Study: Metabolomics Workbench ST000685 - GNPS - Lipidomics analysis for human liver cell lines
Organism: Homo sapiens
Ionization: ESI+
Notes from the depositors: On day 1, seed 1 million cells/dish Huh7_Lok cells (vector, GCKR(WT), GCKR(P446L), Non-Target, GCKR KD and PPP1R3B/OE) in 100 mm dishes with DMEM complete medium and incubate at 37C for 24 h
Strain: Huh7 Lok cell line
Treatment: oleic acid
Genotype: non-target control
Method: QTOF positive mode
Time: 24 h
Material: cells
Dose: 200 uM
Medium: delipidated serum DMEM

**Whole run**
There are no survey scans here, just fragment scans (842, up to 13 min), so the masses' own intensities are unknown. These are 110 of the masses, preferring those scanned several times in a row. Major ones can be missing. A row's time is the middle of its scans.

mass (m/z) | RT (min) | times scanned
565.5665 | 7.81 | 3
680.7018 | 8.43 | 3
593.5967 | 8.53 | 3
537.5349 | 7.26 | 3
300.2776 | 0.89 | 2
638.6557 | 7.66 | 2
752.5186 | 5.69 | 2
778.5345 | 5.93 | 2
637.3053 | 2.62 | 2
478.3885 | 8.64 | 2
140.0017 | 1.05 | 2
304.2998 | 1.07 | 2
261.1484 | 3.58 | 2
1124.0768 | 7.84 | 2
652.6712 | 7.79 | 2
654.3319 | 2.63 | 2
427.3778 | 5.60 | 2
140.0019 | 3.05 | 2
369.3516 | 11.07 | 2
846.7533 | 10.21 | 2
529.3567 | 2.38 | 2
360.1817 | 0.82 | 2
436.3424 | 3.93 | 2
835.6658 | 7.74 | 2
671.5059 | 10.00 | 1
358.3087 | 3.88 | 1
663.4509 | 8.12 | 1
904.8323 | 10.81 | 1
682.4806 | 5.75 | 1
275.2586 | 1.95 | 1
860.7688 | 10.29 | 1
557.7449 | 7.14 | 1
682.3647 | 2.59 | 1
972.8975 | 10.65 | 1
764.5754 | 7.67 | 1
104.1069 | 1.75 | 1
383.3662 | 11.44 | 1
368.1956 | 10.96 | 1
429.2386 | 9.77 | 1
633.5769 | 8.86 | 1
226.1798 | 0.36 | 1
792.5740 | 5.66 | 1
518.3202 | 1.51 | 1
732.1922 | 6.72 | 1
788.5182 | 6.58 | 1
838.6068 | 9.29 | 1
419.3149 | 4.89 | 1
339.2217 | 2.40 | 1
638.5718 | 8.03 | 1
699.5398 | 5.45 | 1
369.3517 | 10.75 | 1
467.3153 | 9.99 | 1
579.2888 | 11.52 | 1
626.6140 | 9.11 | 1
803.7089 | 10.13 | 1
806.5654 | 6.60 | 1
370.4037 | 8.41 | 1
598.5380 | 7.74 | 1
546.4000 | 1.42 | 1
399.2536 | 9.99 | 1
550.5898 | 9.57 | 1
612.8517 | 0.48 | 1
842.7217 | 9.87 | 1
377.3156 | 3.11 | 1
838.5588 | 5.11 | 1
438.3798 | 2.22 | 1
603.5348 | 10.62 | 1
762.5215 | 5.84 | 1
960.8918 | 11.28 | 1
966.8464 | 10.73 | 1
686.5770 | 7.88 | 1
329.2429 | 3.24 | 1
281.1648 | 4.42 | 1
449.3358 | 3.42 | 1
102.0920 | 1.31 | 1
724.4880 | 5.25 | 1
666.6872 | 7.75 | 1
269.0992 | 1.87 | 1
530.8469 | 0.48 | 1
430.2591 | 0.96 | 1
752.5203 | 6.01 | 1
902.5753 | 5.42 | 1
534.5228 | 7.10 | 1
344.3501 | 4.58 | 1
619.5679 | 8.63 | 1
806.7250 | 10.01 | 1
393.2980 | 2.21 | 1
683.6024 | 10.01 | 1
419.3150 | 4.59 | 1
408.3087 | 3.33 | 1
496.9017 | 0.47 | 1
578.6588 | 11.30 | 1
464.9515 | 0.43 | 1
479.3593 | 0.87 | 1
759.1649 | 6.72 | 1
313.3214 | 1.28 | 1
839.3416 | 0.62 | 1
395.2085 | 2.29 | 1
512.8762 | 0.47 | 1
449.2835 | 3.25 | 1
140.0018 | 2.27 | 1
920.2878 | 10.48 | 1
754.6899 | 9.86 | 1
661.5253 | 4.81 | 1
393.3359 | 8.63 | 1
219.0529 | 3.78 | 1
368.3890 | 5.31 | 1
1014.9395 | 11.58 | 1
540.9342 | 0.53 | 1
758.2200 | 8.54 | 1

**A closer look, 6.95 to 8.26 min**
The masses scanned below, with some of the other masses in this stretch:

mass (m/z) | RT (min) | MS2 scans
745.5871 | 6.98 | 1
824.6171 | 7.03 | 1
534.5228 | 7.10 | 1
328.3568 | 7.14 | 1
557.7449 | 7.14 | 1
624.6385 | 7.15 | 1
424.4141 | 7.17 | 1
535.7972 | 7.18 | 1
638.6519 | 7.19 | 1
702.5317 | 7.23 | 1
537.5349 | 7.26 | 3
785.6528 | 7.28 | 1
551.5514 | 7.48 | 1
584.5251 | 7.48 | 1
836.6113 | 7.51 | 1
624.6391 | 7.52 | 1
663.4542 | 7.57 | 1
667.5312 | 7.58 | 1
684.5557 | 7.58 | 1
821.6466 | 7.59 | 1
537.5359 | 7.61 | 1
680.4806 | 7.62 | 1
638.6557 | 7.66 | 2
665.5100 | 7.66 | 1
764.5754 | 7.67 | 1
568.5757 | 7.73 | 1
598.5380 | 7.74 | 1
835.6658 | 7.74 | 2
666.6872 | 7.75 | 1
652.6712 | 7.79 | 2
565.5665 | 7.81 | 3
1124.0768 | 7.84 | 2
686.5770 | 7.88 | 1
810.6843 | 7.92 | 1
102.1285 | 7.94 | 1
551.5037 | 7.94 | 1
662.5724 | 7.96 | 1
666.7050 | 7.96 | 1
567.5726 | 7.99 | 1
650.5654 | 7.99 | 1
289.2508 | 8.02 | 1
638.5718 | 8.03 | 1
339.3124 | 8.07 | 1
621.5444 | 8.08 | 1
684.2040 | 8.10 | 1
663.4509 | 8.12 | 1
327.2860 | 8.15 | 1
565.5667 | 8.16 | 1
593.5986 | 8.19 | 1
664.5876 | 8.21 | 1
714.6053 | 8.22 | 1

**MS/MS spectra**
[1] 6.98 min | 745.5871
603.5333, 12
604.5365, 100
Formula candidates: C41H82N2O7P+, score 0.11; C42H81O10+, score 0.09.

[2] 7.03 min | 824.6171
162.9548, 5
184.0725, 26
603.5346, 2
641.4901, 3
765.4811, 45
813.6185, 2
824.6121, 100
Ion formula C47H87NO8P+; adduct and structure open. This scan alone may not settle the call.

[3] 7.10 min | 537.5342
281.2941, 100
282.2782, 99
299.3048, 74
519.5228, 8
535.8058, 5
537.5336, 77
Tentatively N-[2-(hexadecanoylamino)ethyl]hexadecanamide, CCCCCCCCCCCCCCCC(=O)NCCNC(=O)CCCCCCCCCCCCCCC or a related isomer (C34H68N2O2, [M+H]+). Estimated probability 0.51.
Candidates for C34H68N2O2 [M+H]+, with the chance of each:
N-[2-(hexadecanoylamino)ethyl]hexadecanamide, CCCCCCCCCCCCCCCC(=O)NCCNC(=O)CCCCCCCCCCCCCCC (0.45)
2-hexyl-N-[2-(2-hexyldecanoylamino)ethyl]decanamide, CCCCCCCCC(CCCCCC)C(=O)NCCNC(=O)C(CCCCCC)CCCCCCCC (0.03)
none of these (0.52)
Assigned peaks:
281.2941: C18H37N2+
282.2782: C18H36NO+
299.3048: C18H39N2O+
519.5228: C34H67N2O+ (H2O lost)
537.5336: precursor

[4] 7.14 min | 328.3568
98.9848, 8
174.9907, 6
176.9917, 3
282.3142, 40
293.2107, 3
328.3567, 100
Best ion formula, uncertain: C21H46NO+. Estimated probability 0.72.
Candidates for C21H45NO [M+H]+, with the chance of each:
N-(8-ethoxyoctyl)undecan-1-amine, CCCCCCCCCCCNCCCCCCCCOCC (0.16)
none of these (0.84)
Assigned peaks:
282.3142: C19H40N+ (C2H6O lost)
328.3567: precursor

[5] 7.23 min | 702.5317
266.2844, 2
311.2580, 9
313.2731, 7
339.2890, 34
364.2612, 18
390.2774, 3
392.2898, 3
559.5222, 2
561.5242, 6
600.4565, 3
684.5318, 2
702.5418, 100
Formula candidates: C42H72NO7+, score 0.35.

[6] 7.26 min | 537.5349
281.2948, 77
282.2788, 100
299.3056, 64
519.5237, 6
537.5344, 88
Likely N-[2-(hexadecanoylamino)ethyl]hexadecanamide, CCCCCCCCCCCCCCCC(=O)NCCNC(=O)CCCCCCCCCCCCCCC or a close isomer (C34H68N2O2, [M+H]+). Estimated probability 0.74. Class: Fatty Acyls.
Assigned peaks:
281.2948: C18H37N2+
282.2788: C18H36NO+
299.3056: C18H39N2O+
519.5237: C34H67N2O+ (H2O lost)
537.5344: precursor

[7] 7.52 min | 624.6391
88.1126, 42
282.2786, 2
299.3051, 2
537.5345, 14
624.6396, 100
Fragments with one fitting formula: 88.1126 C5H14N+. Formula candidates: C44H82N+, score 0.17.

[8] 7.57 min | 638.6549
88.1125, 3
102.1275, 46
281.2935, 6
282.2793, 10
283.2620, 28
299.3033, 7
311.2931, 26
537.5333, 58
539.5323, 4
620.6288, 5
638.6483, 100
Fragments with one fitting formula: 102.1275 C6H16N+, 88.1125 C5H14N+.

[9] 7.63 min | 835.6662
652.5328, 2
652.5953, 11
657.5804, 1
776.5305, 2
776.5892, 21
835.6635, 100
Probably SM 42:2;O2, C47H93N2O6P, as [M+Na]+. Estimated probability 0.82.
Assigned peaks:
776.5892: C44H84NNaO6P+ (C3H9N lost)
835.6635: precursor

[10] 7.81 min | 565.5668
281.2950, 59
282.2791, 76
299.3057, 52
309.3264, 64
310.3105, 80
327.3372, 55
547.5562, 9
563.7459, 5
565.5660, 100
Tentatively N-[2-(hexadecanoylamino)ethyl]octadecanamide, CCCCCCCCCCCCCCCCCC(=O)NCCNC(=O)CCCCCCCCCCCCCCC or a related isomer (C36H72N2O2, [M+H]+). Estimated probability 0.57.
Assigned peaks:
281.2950: C18H37N2+
282.2791: C18H36NO+
299.3057: C18H39N2O+
309.3264: C20H41N2+
310.3105: C20H40NO+
327.3372: C20H43N2O+
547.5562: C36H71N2O+ (H2O lost)
565.5660: precursor

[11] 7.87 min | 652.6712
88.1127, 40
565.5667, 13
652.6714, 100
Fragments with one fitting formula: 88.1127 C5H14N+. Formula candidates: C46H86N+, score 0.18.

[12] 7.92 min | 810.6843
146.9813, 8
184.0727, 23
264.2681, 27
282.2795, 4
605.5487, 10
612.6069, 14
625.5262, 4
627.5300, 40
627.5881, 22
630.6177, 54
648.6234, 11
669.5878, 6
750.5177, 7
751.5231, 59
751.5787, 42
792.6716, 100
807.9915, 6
A weak lead: HexCer 42:2;O2, C48H91NO8, [M+H]+. Estimated probability 0.52.
Assigned peaks:
264.2681: C18H34N+
282.2795: C18H36NO+
605.5487: C39H73O4+
612.6069: C42H78NO+
627.5881: C39H79O5+
630.6177: C42H80NO2+
648.6234: C42H82NO3+
792.6716: C48H90NO7+ (H2O lost)

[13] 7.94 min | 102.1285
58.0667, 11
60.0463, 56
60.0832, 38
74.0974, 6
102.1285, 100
Best ion formula, uncertain: C6H16N+.

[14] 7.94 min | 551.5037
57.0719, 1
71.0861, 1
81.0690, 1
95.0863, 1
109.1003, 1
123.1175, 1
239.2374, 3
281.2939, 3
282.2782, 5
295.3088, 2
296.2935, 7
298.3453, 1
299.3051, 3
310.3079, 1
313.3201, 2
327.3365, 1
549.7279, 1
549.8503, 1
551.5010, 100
Fragments with one fitting formula: 123.1175 C9H15+, 109.1003 C8H13+, 95.0863 C7H11+, 71.0861 C5H11+.

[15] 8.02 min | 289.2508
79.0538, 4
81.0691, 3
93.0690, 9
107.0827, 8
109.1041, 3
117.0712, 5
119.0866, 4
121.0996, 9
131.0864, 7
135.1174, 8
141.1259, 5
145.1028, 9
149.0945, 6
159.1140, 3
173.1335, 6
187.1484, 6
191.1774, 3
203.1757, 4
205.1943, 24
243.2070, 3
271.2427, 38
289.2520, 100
Ion formula C20H33O+; adduct and structure open. Estimated probability 1.00.
Assigned peaks:
79.0538: C6H7+
81.0691: C6H9+
93.0690: C7H9+
121.0996: C9H13+
135.1174: C10H15+
141.1259: C9H17O+
149.0945: C10H13O+
187.1484: C14H19+
191.1774: C14H23+ (C6H10O lost)
205.1943: C15H25+ (C5H8O lost)
271.2427: C20H31+ (H2O lost)
289.2520: precursor

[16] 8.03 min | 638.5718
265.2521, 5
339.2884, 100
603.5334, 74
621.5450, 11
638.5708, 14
The fragments point to diacylglycerol: DG 18:1_18:1, C39H72O5, [M+NH4]+.
Assigned peaks:
265.2521: C18H33O+
339.2884: C21H39O3+
603.5334: C39H71O4+ (H2O + NH3 lost)
621.5450: C39H73O5+ (NH3 lost)
638.5708: precursor

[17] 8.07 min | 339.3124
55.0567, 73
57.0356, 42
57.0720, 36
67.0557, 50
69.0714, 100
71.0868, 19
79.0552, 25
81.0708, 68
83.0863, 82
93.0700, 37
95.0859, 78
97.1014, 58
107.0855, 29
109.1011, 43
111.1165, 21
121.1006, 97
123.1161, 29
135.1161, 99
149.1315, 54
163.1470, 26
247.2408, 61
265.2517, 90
Fragments with one fitting formula: 135.1161 C10H15+, 123.1161 C9H15+, 121.1006 C9H13+, 111.1165 C8H15+, 109.1011 C8H13+, 107.0855 C8H11+, 97.1014 C7H13+, 95.0859 C7H11+, 93.0700 C7H9+, 83.0863 C6H11+, 81.0708 C6H9+, 79.0552 C6H7+.

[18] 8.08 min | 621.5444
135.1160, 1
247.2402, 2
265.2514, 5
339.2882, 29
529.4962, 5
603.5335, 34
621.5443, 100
Comes out with scan 16, and the two masses fit one molecule, C39H72O5, as [M+NH4]+ there and [M+H]+ here. So this ion is probably C39H73O5+.
Assigned peaks:
135.1160: C10H15+
247.2402: C18H31+
265.2514: C18H33O+
339.2882: C21H39O3+
529.4962: C36H65O2+ (C3H8O3 lost)
603.5335: C39H71O4+ (H2O lost)
621.5443: precursor

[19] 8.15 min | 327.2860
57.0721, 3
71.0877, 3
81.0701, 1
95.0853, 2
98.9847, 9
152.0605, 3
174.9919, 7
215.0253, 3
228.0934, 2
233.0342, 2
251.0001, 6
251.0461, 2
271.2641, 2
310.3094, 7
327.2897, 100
Fragments with one fitting formula: 95.0853 C7H11+, 81.0701 C6H9+.

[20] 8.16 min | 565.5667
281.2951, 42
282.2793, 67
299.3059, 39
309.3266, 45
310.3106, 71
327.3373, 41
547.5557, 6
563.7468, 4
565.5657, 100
Tentatively N-[2-(hexadecanoylamino)ethyl]octadecanamide, CCCCCCCCCCCCCCCCCC(=O)NCCNC(=O)CCCCCCCCCCCCCCC or a related isomer (C36H72N2O2, [M+H]+). Estimated probability 0.57. Class: Fatty Acyls.
Assigned peaks:
281.2951: C18H37N2+
282.2793: C18H36NO+
299.3059: C18H39N2O+
309.3266: C20H41N2+
310.3106: C20H40NO+
327.3373: C20H43N2O+
547.5557: C36H71N2O+ (H2O lost)
565.5657: precursor

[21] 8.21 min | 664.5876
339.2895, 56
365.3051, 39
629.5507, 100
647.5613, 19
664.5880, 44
The fragments point to diacylglycerol: DG 18:1_20:2, C41H74O5, [M+NH4]+.
Assigned peaks:
339.2895: C21H39O3+
365.3051: C23H41O3+
629.5507: C41H73O4+ (H2O + NH3 lost)
647.5613: C41H75O5+ (NH3 lost)
664.5880: precursor

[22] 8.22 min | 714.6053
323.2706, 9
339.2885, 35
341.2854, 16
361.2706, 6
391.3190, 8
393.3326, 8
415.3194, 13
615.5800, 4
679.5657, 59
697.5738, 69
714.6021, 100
Level 3: DG 42:6 | C45H76O5 | [M+NH4]+. Only the total of carbons and double bonds is known.
Assigned peaks:
323.2706: C24H35+
339.2885: C21H39O3+
361.2706: C23H37O3+
391.3190: C25H43O3+
393.3326: C25H45O3+
415.3194: C27H43O3+
679.5657: C45H75O4+ (H2O + NH3 lost)
697.5738: C45H77O5+ (NH3 lost)
714.6021: precursor

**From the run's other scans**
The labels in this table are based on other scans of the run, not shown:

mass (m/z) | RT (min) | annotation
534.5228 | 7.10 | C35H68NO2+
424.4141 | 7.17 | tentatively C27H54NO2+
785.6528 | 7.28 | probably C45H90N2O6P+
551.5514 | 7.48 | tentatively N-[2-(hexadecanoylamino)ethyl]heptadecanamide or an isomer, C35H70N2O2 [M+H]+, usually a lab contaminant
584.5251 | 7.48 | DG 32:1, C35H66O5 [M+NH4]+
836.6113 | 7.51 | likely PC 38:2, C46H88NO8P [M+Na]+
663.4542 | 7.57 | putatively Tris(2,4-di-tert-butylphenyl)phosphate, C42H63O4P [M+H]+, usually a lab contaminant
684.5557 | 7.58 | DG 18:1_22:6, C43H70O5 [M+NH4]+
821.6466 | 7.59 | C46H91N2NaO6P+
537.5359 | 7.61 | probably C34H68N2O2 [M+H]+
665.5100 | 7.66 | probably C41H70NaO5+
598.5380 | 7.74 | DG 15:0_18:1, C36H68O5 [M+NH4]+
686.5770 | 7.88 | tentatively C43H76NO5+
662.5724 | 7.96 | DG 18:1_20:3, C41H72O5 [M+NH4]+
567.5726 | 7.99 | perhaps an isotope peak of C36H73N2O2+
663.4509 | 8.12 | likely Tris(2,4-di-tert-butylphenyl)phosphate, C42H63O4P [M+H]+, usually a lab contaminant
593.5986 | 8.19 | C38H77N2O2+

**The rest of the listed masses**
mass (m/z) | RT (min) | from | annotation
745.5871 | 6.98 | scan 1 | not assigned
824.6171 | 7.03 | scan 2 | probably C47H87NO8P+
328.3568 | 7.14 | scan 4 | tentatively C21H46NO+
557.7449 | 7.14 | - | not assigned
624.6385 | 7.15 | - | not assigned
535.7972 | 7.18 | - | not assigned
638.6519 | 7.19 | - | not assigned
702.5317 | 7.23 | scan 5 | not assigned
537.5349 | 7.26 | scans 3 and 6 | likely N-[2-(hexadecanoylamino)ethyl]hexadecanamide or an isomer, C34H68N2O2 [M+H]+, usually a lab contaminant
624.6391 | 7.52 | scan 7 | not assigned
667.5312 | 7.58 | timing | probably [M+H]+ of the molecule that gives 684.5557 (DG 18:1_22:6)
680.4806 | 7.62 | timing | probably [M+NH4]+ of the molecule that gives 663.4542 (putatively Tris(2,4-di-tert-butylphenyl)phosphate), usually a lab contaminant
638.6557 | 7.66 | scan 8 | not assigned
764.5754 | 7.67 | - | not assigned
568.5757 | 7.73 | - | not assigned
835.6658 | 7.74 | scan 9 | likely SM 42:2;O2, C47H93N2O6P [M+Na]+
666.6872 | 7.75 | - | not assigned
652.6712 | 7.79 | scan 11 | not assigned
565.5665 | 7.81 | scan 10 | tentatively N-[2-(hexadecanoylamino)ethyl]octadecanamide or an isomer, C36H72N2O2 [M+H]+, usually a lab contaminant
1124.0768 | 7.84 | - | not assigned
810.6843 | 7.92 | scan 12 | tentatively HexCer 42:2;O2, C48H91NO8 [M+H]+
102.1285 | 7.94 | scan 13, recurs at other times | tentatively C6H16N+ (perhaps background, or a peak's tail)
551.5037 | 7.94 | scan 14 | not assigned
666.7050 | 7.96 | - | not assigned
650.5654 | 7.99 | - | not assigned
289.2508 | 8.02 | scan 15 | C20H33O+
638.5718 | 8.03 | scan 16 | DG 18:1_18:1, C39H72O5 [M+NH4]+
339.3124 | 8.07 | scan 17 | not assigned
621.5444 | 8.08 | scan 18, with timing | probably [M+H]+ of the molecule that gives 638.5718 (DG 18:1_18:1)
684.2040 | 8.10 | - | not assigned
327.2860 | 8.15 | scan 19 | not assigned
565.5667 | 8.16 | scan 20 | tentatively N-[2-(hexadecanoylamino)ethyl]octadecanamide or an isomer, C36H72N2O2 [M+H]+, usually a lab contaminant
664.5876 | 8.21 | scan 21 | DG 18:1_20:2, C41H74O5 [M+NH4]+
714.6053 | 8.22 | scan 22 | DG 42:6, C45H76O5 [M+NH4]+

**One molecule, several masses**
- At 7.57 min, 2 masses probably come from one molecule, putatively Tris(2,4-di-tert-butylphenyl)phosphate (C42H63O4P), usually a lab contaminant: 663.4542 [M+H]+ and 680.4806 [M+NH4]+.
- At 7.58 min, 2 masses probably come from one molecule, DG 18:1_22:6 (C43H70O5): 684.5557 [M+NH4]+ and 667.5312 [M+H]+.
- At 8.03 min, 2 masses probably come from one molecule, DG 18:1_18:1 (C39H72O5): 638.5718 [M+NH4]+ and 621.5444 [M+H]+.